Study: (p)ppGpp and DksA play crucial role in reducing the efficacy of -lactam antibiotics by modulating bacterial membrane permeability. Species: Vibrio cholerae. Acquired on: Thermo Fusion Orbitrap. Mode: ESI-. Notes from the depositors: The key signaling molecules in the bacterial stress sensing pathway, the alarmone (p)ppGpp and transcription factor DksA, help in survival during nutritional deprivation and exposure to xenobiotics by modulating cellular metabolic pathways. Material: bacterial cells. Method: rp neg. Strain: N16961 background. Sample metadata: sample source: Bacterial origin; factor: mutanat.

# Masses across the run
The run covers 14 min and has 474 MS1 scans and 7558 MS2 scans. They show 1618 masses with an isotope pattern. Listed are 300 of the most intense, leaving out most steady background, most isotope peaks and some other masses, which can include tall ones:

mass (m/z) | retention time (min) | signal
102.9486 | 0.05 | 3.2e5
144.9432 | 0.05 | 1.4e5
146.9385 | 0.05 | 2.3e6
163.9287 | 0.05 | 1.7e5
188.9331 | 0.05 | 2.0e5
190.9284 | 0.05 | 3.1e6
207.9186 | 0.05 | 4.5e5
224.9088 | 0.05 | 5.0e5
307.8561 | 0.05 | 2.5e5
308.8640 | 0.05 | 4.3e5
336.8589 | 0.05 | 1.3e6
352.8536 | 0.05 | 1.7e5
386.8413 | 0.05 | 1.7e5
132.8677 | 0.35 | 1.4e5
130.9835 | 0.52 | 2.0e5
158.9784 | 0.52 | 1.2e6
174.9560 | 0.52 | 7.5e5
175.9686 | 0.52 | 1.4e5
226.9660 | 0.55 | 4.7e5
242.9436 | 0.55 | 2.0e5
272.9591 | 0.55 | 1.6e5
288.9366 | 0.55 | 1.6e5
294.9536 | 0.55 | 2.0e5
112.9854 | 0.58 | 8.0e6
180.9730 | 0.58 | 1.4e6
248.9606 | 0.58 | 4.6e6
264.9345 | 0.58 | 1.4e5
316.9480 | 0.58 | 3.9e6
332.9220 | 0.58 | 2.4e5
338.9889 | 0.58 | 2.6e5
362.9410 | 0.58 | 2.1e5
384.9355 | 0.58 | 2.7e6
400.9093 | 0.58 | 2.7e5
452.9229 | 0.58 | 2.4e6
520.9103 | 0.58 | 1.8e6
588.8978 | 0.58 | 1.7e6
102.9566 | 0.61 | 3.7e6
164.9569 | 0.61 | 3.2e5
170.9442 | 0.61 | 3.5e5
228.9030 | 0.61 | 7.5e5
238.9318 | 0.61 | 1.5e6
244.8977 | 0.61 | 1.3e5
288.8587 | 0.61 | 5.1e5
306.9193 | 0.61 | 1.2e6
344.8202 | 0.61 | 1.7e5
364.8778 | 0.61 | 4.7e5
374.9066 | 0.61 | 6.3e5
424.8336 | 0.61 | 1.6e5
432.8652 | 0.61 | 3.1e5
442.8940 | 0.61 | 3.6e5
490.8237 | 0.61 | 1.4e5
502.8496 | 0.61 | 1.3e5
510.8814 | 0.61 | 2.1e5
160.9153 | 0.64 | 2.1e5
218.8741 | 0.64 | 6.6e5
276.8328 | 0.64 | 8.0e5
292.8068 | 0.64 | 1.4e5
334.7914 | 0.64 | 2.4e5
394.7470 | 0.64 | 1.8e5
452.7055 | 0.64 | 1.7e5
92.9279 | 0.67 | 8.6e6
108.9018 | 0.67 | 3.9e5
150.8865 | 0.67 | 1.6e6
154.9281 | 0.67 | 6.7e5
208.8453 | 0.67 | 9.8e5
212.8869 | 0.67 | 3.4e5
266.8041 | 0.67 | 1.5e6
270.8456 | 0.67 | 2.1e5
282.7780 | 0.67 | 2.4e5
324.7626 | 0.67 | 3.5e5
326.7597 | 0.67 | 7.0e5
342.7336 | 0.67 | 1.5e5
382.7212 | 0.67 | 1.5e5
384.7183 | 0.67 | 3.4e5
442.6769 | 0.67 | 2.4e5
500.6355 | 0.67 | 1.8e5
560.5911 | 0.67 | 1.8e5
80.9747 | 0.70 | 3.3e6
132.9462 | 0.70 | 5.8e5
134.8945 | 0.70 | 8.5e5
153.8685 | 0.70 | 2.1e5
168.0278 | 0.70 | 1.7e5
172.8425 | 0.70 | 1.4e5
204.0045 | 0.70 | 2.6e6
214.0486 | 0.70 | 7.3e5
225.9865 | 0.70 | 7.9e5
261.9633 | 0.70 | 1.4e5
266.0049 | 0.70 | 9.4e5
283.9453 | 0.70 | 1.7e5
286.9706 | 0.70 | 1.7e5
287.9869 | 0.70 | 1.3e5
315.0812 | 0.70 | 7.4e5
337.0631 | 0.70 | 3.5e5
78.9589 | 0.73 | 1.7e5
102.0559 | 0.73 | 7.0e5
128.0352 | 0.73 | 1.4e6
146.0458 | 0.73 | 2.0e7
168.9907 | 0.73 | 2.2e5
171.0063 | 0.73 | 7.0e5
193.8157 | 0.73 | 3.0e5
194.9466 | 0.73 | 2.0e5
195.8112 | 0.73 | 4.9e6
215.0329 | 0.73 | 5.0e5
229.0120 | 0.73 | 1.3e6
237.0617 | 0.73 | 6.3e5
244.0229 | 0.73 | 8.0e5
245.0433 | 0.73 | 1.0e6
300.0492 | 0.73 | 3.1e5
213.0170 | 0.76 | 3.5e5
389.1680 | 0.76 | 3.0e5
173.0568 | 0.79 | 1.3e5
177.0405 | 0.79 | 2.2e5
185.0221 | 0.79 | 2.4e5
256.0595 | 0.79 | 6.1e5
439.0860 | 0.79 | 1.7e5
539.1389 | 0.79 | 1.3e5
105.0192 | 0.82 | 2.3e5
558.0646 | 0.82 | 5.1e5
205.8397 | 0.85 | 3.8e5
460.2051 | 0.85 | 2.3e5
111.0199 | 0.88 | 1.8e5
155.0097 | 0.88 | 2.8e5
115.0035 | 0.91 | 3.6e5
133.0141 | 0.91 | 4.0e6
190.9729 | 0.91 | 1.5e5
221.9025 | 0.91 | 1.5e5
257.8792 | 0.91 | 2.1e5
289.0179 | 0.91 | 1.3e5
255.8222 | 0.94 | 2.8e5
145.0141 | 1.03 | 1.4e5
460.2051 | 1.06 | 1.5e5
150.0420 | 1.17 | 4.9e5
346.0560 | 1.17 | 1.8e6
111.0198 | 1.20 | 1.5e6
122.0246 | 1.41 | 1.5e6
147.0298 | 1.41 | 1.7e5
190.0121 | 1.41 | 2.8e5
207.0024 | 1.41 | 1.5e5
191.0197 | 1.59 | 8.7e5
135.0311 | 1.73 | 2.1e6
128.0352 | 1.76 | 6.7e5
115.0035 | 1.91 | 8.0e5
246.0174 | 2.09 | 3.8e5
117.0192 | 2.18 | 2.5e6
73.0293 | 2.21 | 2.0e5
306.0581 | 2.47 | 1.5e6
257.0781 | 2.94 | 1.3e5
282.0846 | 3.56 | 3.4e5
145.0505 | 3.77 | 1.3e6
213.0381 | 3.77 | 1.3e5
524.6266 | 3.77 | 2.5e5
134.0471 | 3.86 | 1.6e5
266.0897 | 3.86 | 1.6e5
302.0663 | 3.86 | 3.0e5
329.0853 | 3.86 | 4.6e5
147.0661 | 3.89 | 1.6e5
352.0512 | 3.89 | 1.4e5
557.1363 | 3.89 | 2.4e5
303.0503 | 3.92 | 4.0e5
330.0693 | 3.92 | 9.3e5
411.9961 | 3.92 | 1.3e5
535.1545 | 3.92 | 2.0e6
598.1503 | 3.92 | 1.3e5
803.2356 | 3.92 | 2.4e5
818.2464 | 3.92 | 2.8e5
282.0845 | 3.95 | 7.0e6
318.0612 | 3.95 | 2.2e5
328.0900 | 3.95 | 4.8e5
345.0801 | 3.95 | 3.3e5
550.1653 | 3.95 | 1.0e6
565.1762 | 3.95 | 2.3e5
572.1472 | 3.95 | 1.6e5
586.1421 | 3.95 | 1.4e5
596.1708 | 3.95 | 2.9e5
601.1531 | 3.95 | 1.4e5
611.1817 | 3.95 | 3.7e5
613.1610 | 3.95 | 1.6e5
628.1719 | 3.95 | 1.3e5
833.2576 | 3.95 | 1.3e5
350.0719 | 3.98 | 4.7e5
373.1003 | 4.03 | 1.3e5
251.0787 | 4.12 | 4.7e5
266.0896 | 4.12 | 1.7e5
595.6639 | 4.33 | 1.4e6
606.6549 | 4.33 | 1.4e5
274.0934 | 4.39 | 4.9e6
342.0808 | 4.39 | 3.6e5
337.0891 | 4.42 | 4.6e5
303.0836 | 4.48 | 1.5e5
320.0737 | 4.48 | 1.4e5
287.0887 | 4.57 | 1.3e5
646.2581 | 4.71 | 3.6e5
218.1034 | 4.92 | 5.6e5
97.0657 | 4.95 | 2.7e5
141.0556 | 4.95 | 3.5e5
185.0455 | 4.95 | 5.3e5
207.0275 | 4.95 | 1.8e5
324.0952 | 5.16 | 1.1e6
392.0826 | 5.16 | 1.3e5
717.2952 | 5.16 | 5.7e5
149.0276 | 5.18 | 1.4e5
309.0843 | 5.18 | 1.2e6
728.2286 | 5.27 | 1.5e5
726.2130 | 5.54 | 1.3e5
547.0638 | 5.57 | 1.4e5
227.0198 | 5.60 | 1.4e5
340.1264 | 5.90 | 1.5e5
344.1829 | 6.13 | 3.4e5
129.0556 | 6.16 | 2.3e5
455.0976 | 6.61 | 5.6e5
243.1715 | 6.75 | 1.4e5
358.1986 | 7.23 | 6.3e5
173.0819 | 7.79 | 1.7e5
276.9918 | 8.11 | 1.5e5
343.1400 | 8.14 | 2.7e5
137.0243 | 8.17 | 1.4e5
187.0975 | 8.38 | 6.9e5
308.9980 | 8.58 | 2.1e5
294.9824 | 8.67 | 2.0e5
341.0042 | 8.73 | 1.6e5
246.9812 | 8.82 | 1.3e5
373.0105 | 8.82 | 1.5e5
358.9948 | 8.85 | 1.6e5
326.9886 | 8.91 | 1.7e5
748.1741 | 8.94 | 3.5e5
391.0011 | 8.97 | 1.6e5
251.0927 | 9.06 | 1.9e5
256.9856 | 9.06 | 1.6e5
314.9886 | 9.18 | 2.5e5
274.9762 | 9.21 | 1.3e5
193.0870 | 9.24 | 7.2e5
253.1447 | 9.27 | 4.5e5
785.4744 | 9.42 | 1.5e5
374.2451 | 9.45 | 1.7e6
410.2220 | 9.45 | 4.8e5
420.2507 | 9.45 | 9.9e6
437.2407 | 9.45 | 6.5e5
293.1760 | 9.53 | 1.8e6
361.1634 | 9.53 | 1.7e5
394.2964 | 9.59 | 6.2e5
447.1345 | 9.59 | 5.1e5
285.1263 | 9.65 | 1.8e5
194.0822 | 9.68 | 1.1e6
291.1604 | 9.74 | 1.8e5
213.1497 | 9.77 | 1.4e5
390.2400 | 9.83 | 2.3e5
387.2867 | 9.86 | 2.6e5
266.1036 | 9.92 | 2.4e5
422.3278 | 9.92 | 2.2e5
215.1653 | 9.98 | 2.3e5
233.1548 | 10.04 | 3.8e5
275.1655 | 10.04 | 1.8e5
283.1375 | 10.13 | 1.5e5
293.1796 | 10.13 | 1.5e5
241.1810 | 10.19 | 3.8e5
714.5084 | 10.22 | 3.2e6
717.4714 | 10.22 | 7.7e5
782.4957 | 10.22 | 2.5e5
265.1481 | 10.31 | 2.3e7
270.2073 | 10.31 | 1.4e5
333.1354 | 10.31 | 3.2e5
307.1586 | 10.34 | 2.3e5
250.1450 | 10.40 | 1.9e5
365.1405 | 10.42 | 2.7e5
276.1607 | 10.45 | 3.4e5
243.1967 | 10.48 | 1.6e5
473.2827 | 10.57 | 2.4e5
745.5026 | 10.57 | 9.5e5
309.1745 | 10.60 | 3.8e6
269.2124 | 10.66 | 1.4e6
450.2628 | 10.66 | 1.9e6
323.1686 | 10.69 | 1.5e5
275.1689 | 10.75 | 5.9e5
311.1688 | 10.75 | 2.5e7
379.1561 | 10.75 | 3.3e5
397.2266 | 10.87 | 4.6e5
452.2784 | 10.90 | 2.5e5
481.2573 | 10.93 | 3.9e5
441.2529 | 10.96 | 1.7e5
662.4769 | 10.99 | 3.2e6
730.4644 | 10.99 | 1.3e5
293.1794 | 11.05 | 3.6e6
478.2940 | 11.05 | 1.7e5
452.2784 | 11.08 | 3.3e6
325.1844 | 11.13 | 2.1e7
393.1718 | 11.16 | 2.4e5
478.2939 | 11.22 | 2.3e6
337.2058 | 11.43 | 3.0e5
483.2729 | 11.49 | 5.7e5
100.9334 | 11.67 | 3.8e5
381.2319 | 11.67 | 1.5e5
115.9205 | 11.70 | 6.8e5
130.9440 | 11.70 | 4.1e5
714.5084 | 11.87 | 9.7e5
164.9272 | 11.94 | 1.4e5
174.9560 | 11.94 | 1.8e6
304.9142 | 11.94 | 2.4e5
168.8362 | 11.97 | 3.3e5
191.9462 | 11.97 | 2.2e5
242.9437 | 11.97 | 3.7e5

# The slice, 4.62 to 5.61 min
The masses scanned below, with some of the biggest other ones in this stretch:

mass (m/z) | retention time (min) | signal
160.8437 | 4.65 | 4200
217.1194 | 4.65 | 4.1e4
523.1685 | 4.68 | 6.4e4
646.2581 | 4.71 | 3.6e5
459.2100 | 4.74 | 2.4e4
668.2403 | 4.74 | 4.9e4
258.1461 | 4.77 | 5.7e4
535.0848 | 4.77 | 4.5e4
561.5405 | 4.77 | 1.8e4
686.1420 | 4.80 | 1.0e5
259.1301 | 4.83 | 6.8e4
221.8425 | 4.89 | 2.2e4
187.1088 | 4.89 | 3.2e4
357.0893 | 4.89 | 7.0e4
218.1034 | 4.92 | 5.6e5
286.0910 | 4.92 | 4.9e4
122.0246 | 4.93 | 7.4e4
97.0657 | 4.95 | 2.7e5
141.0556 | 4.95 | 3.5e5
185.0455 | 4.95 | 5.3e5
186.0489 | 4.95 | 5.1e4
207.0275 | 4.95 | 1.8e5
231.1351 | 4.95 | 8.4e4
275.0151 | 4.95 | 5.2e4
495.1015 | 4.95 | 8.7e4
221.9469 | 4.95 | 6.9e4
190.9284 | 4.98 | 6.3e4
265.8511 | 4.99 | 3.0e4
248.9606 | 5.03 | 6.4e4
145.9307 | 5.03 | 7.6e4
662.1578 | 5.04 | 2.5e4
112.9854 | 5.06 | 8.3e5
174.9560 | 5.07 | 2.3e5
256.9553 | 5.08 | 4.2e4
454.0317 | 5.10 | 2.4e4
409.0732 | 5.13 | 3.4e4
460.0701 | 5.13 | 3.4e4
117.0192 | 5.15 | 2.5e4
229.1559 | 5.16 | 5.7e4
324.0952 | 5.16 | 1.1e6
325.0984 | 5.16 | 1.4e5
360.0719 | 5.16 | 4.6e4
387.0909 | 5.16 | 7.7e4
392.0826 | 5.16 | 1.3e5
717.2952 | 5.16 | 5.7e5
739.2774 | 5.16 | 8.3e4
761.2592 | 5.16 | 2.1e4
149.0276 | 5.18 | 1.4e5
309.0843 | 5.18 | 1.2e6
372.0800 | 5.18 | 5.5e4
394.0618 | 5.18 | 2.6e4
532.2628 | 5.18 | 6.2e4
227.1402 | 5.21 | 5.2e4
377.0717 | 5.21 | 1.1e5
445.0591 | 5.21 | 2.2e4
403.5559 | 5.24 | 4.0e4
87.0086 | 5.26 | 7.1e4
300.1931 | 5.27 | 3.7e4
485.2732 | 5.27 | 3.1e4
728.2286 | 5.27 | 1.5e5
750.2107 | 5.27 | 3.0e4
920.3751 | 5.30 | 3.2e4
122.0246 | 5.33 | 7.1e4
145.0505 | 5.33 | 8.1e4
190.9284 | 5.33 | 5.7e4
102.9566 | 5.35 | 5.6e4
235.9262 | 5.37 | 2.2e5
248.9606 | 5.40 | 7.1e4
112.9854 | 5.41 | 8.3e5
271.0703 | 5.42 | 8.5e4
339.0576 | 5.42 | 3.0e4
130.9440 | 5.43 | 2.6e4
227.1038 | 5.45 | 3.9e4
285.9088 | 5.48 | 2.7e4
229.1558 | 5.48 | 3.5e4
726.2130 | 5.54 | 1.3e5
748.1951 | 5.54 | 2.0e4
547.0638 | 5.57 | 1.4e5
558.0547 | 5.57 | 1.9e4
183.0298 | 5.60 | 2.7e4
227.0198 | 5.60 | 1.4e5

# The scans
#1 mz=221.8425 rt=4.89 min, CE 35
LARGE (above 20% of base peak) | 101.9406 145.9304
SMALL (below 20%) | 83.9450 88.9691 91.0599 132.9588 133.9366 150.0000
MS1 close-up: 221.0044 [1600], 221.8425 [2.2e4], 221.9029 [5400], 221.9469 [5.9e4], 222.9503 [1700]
Likely inorganic or metal-containing ion. Estimated probability 0.80. The spectrum may be mixed.

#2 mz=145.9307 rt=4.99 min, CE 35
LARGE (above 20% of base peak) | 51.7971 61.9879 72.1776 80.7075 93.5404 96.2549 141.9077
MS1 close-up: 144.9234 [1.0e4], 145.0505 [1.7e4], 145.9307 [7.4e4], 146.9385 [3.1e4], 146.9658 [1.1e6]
Likely inorganic or metal-containing ion. This scan alone may not settle the call. Estimated probability 0.78.

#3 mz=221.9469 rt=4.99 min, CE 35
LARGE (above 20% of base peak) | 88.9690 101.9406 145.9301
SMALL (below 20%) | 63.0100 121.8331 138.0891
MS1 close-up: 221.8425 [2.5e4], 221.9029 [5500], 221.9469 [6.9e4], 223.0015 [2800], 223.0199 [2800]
Likely inorganic or metal-containing ion. Estimated probability 0.80.

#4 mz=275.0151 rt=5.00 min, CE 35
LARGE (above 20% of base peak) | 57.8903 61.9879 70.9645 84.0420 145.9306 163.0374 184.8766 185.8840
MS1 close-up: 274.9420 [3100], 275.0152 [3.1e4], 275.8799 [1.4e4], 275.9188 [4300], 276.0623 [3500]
Likely inorganic or metal-containing ion. Estimated probability 0.65.

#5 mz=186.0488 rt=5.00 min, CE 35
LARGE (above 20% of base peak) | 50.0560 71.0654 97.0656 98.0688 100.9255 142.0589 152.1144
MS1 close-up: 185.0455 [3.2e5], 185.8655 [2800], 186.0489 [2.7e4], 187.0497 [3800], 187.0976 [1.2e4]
Best ion formula, uncertain: C8H9O5-. The selected precursor is its M+1 isotope peak.

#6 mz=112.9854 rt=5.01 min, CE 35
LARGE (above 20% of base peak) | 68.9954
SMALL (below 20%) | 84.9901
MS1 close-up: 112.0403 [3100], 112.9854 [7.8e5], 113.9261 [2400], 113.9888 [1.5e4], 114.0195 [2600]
Tentatively Trifluoroacetic acid, O=C(O)C(F)(F)F (C2HF3O2, [M-H]-). Estimated probability 0.51.
Ranked candidates for C2HF3O2 [M-H]-: 51% Trifluoroacetic acid, O=C(O)C(F)(F)F; 49% something else
Assigned peaks: 68.9954: CF3- loss of CO2

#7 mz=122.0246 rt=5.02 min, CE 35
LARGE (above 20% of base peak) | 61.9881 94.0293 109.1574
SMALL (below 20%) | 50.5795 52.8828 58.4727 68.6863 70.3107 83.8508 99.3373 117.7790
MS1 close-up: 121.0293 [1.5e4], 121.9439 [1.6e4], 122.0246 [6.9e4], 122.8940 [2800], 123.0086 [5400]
Best ion formula, uncertain: C6H4NO2-. Much of the strong signal is not assigned to this ion.

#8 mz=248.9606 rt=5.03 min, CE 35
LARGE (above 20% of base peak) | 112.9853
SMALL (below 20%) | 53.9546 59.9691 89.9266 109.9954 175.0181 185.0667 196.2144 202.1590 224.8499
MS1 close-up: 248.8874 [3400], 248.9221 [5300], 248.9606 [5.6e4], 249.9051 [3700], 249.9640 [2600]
Likely inorganic or metal-containing ion. Estimated probability 0.65.

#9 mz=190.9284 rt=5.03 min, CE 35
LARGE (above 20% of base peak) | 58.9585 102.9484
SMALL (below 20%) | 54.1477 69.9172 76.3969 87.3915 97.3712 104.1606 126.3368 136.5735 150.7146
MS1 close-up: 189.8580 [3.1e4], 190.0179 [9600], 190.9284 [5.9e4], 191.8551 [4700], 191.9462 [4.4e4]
Likely inorganic or metal-containing ion. This scan alone may not settle the call. Estimated probability 0.78.

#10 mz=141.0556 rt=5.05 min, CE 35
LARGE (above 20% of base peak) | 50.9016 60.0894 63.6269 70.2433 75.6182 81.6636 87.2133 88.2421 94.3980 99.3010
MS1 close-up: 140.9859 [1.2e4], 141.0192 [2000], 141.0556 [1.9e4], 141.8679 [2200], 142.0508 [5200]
Best ion formula, uncertain: C7H9O3-. This scan alone may not settle the call. Much of the strong signal is not assigned to this ion.

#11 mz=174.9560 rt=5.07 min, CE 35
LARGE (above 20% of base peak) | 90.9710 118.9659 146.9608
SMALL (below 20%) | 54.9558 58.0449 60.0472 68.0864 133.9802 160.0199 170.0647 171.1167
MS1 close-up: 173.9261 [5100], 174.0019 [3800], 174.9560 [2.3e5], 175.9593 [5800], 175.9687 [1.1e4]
Probably not a sample metabolite as such: calcium adduct ion, CaC3H3O6-. Estimated probability 0.89.

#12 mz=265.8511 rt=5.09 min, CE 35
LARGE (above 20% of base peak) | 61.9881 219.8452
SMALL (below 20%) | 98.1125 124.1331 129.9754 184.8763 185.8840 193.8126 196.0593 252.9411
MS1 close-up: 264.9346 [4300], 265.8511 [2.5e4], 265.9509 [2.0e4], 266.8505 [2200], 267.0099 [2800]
Likely inorganic or metal-containing ion. Estimated probability 0.80.

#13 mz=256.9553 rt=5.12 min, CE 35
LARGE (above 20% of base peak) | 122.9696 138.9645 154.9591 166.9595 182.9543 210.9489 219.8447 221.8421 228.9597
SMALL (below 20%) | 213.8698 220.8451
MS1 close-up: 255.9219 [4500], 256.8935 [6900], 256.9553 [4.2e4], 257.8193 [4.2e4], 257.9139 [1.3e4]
Likely inorganic or metal-containing ion. Estimated probability 0.80.

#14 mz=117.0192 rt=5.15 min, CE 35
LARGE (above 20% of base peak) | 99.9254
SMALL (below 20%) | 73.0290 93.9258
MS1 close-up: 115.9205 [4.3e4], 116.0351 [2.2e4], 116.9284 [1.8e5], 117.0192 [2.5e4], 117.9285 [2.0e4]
Best ion formula, uncertain: C4H5O4-. This scan alone may not settle the call. Much of the strong signal is not assigned to this ion. The spectrum may be mixed.

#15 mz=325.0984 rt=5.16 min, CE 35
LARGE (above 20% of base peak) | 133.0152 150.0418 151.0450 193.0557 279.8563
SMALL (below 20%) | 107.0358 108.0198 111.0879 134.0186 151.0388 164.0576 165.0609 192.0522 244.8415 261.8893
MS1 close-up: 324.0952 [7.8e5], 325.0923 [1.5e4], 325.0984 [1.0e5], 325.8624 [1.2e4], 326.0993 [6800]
Likely formula C12H15N5O6 ([M-H]-, ion C12H14N5O6-). The selected precursor is its M+1 isotope peak. Estimated probability 0.93.

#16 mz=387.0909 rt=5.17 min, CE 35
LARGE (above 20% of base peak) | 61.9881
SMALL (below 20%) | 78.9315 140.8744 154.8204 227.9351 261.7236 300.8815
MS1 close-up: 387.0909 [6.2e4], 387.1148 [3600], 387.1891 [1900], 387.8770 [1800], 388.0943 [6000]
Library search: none. No confident formula.

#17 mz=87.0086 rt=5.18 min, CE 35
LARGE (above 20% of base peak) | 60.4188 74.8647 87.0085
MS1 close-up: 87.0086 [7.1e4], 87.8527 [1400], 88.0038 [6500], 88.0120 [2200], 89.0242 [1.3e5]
Composition C3H3O3-; not identified further. May be an in-source fragment.

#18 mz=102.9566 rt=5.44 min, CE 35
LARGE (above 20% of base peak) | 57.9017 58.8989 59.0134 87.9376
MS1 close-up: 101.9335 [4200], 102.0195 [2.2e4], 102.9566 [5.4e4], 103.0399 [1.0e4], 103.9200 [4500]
Likely inorganic or metal-containing ion. Estimated probability 0.65.

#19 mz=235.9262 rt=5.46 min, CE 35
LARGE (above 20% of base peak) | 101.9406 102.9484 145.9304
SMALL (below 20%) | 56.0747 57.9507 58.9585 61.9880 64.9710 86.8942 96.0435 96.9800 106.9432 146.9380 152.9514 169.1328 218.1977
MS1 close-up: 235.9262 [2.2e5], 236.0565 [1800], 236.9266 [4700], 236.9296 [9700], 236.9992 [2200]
Likely inorganic or metal-containing ion. Estimated probability 0.80.

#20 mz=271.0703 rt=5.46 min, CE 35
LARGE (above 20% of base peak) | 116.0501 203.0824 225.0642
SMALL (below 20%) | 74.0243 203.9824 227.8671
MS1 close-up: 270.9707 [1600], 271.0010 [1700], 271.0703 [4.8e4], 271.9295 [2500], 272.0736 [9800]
Best ion formula, uncertain: C12H12N2NaO4-. This ion alone may not settle the call. Estimated probability 0.81.
Assigned peaks: 225.0642: C11H10N2NaO2- loss of CH2O2; 203.0824: C11H11N2O2- loss of CHNaO2; 116.0501: C8H6N-; 74.0243: C2H4NO2-

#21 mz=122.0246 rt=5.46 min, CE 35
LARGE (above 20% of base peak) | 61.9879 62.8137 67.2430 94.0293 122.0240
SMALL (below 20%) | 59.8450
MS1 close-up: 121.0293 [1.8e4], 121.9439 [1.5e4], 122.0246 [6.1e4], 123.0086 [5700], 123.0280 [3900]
Best ion formula, uncertain: C6H4NO2-. Much of the strong signal is not assigned to this ion.

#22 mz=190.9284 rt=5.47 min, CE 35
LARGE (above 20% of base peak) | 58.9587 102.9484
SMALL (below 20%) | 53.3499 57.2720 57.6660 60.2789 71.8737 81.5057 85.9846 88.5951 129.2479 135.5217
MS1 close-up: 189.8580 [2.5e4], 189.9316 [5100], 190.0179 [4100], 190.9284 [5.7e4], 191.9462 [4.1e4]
Likely inorganic or metal-containing ion. This scan alone may not settle the call. Estimated probability 0.78.

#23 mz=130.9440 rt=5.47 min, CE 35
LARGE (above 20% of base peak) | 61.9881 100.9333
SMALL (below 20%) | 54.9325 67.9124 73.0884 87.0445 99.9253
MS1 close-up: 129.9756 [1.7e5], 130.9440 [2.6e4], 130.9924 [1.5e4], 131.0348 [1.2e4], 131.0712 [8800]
Likely inorganic or metal-containing ion. Estimated probability 0.80. The spectrum may be mixed.

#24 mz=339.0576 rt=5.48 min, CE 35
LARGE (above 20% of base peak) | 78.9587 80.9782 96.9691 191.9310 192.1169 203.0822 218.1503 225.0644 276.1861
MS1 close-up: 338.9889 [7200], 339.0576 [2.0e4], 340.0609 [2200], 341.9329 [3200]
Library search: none. Formula candidates: C14H16N2O4PS- 0.16.

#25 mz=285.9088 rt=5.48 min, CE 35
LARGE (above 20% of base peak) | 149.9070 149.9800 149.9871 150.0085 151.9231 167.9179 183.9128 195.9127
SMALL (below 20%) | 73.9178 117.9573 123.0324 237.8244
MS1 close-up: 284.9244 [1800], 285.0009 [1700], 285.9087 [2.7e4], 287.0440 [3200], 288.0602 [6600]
Likely inorganic or metal-containing ion. Estimated probability 0.80.

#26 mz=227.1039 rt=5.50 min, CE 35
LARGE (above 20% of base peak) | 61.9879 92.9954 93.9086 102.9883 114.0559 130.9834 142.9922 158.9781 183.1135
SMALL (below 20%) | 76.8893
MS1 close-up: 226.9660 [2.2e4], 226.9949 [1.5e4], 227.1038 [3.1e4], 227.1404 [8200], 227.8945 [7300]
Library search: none. No confident formula. The spectrum may be mixed.

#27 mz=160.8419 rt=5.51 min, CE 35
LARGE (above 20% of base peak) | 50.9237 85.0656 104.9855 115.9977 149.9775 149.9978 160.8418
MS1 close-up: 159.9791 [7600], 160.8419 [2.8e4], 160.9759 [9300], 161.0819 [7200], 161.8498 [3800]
Likely inorganic or metal-containing ion. This scan alone may not settle the call. Estimated probability 0.78.

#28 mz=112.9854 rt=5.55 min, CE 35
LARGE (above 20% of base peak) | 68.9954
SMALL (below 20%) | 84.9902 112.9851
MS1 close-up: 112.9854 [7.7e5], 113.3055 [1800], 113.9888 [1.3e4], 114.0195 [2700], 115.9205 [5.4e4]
Likely Trifluoroacetic acid, O=C(O)C(F)(F)F (C2HF3O2, [M-H]-). Estimated probability 0.81.
Ranked candidates for C2HF3O2 [M-H]-: 81% Trifluoroacetic acid, O=C(O)C(F)(F)F; 19% something else
Assigned peaks: 112.9851: precursor; 84.9902: CF3O- loss of CO; 68.9954: CF3- loss of CO2

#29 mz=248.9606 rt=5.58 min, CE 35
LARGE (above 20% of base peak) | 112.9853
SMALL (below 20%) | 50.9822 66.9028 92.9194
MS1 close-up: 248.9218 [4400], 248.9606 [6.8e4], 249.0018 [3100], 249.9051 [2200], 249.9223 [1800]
Likely inorganic or metal-containing ion. Estimated probability 0.65.

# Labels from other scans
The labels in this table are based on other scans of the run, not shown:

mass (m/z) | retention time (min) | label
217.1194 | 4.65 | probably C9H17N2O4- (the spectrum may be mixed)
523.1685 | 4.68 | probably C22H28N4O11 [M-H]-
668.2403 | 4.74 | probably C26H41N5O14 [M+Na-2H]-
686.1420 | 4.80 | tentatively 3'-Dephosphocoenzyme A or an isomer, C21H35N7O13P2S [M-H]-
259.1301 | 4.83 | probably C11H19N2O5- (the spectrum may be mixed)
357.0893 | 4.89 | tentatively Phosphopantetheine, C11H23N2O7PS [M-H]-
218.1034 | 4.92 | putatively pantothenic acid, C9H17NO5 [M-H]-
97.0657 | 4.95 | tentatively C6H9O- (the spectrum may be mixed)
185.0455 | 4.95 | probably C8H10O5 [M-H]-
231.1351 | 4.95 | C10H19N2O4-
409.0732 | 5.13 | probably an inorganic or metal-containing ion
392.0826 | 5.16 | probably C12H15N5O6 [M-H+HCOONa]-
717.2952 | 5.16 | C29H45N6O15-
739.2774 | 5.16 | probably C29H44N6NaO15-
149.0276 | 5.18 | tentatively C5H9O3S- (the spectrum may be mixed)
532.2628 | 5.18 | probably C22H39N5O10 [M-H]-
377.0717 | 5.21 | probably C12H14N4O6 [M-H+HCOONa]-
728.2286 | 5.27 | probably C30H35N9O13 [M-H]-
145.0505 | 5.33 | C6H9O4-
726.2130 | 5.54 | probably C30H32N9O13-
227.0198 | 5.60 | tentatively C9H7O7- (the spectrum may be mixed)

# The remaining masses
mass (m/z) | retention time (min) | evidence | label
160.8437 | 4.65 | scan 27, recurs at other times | probably an inorganic or metal-containing ion (perhaps background, or a peak's tail)
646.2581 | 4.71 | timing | probably [M-H]- of the molecule that gives 668.2403 (C26H41N5O14)
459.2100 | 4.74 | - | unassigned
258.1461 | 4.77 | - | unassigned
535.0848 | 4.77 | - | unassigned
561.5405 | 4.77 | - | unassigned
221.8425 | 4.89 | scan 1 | probably an inorganic or metal-containing ion
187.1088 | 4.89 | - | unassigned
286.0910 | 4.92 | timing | probably [M-H+HCOONa]- of the molecule that gives 218.1034 (putatively pantothenic acid)
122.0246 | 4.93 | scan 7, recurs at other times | tentatively C6H4NO2- (the spectrum may be mixed) (perhaps background, or a peak's tail)
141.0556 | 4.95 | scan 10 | tentatively C7H9O3- (the spectrum may be mixed)
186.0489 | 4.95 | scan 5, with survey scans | probably an isotope peak of 185.0455
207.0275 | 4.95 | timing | probably [M+Na-2H]- of the molecule that gives 185.0455 (C8H10O5)
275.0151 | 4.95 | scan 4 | probably an inorganic or metal-containing ion
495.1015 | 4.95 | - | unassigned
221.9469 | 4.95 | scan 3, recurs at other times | probably an inorganic or metal-containing ion (perhaps background, or a peak's tail)
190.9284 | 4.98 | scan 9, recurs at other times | probably an inorganic or metal-containing ion (perhaps background, or a peak's tail)
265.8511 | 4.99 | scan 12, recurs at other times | probably an inorganic or metal-containing ion (perhaps background, or a peak's tail)
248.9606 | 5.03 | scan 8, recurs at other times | probably an inorganic or metal-containing ion (perhaps background, or a peak's tail)
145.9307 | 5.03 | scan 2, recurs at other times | probably an inorganic or metal-containing ion (perhaps background, or a peak's tail)
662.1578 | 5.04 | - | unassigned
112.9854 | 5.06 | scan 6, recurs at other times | tentatively Trifluoroacetic acid, C2HF3O2 [M-H]-, usually a lab contaminant (perhaps background, or a peak's tail)
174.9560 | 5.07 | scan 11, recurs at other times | probably a calcium adduct ion (perhaps background, or a peak's tail)
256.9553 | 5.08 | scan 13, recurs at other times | probably an inorganic or metal-containing ion (perhaps background, or a peak's tail)
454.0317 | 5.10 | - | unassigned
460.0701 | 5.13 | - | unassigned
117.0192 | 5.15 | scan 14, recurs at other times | tentatively C4H5O4- (the spectrum may be mixed) (perhaps background, or a peak's tail)
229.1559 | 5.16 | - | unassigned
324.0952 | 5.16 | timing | probably [M-H]- of the molecule that gives 392.0826 (C12H15N5O6)
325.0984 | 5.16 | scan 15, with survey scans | probably an isotope peak of 324.0952
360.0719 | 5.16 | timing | probably [M+Cl]- of the molecule that gives 392.0826 (C12H15N5O6)
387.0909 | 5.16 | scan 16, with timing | probably [M+NO3]- of the molecule that gives 392.0826 (C12H15N5O6)
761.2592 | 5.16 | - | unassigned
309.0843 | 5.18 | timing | probably [M-H]- of the molecule that gives 377.0717 (C12H14N4O6)
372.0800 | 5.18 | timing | probably [M+NO3]- of the molecule that gives 377.0717 (C12H14N4O6)
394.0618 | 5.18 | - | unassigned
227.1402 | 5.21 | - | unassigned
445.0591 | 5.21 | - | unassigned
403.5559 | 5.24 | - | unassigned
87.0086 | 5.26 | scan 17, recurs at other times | probably C3H3O3- (perhaps background, or a peak's tail)
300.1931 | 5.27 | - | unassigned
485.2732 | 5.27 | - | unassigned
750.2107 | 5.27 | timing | probably [M+Na-2H]- of the molecule that gives 728.2286 (C30H35N9O13)
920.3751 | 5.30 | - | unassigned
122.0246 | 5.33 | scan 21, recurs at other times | tentatively C6H4NO2- (the spectrum may be mixed) (perhaps background, or a peak's tail)
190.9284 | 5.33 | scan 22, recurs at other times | probably an inorganic or metal-containing ion (perhaps background, or a peak's tail)
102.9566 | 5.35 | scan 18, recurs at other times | probably an inorganic or metal-containing ion (perhaps background, or a peak's tail)
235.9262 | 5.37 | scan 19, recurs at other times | probably an inorganic or metal-containing ion (perhaps background, or a peak's tail)
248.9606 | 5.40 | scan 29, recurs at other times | probably an inorganic or metal-containing ion (perhaps background, or a peak's tail)
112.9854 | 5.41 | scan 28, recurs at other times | likely Trifluoroacetic acid, C2HF3O2 [M-H]-, usually a lab contaminant (perhaps background, or a peak's tail)
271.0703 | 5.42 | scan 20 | tentatively C12H12N2NaO4-
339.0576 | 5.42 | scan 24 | unassigned
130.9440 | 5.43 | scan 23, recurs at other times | probably an inorganic or metal-containing ion (perhaps background, or a peak's tail)
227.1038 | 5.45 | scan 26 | unassigned
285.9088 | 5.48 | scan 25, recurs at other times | probably an inorganic or metal-containing ion (perhaps background, or a peak's tail)
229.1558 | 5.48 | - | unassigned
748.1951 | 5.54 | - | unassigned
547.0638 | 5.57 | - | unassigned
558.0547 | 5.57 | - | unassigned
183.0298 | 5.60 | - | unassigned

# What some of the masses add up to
- At 4.74 min, 2 masses probably come from one molecule, C26H41N5O14: 668.2403 [M+Na-2H]- and 646.2581 [M-H]-.
- At 4.92 min, 2 masses probably come from one molecule, putatively pantothenic acid (C9H17NO5): 218.1034 [M-H]- and 286.0910 [M-H+HCOONa]-.
- At 4.95 min, 2 masses probably come from one molecule, C8H10O5: 185.0455 [M-H]- and 207.0275 [M+Na-2H]-.
- At 5.16 min, 4 masses probably come from one molecule, C12H15N5O6: 392.0826 [M-H+HCOONa]-, 324.0952 [M-H]-, 360.0719 [M+Cl]- and 387.0909 [M+NO3]-.
- At 5.21 min, 3 masses probably come from one molecule, C12H14N4O6: 377.0717 [M-H+HCOONa]-, 309.0843 [M-H]- and 372.0800 [M+NO3]-.
- At 5.27 min, 2 masses probably come from one molecule, C30H35N9O13: 728.2286 [M-H]- and 750.2107 [M+Na-2H]-.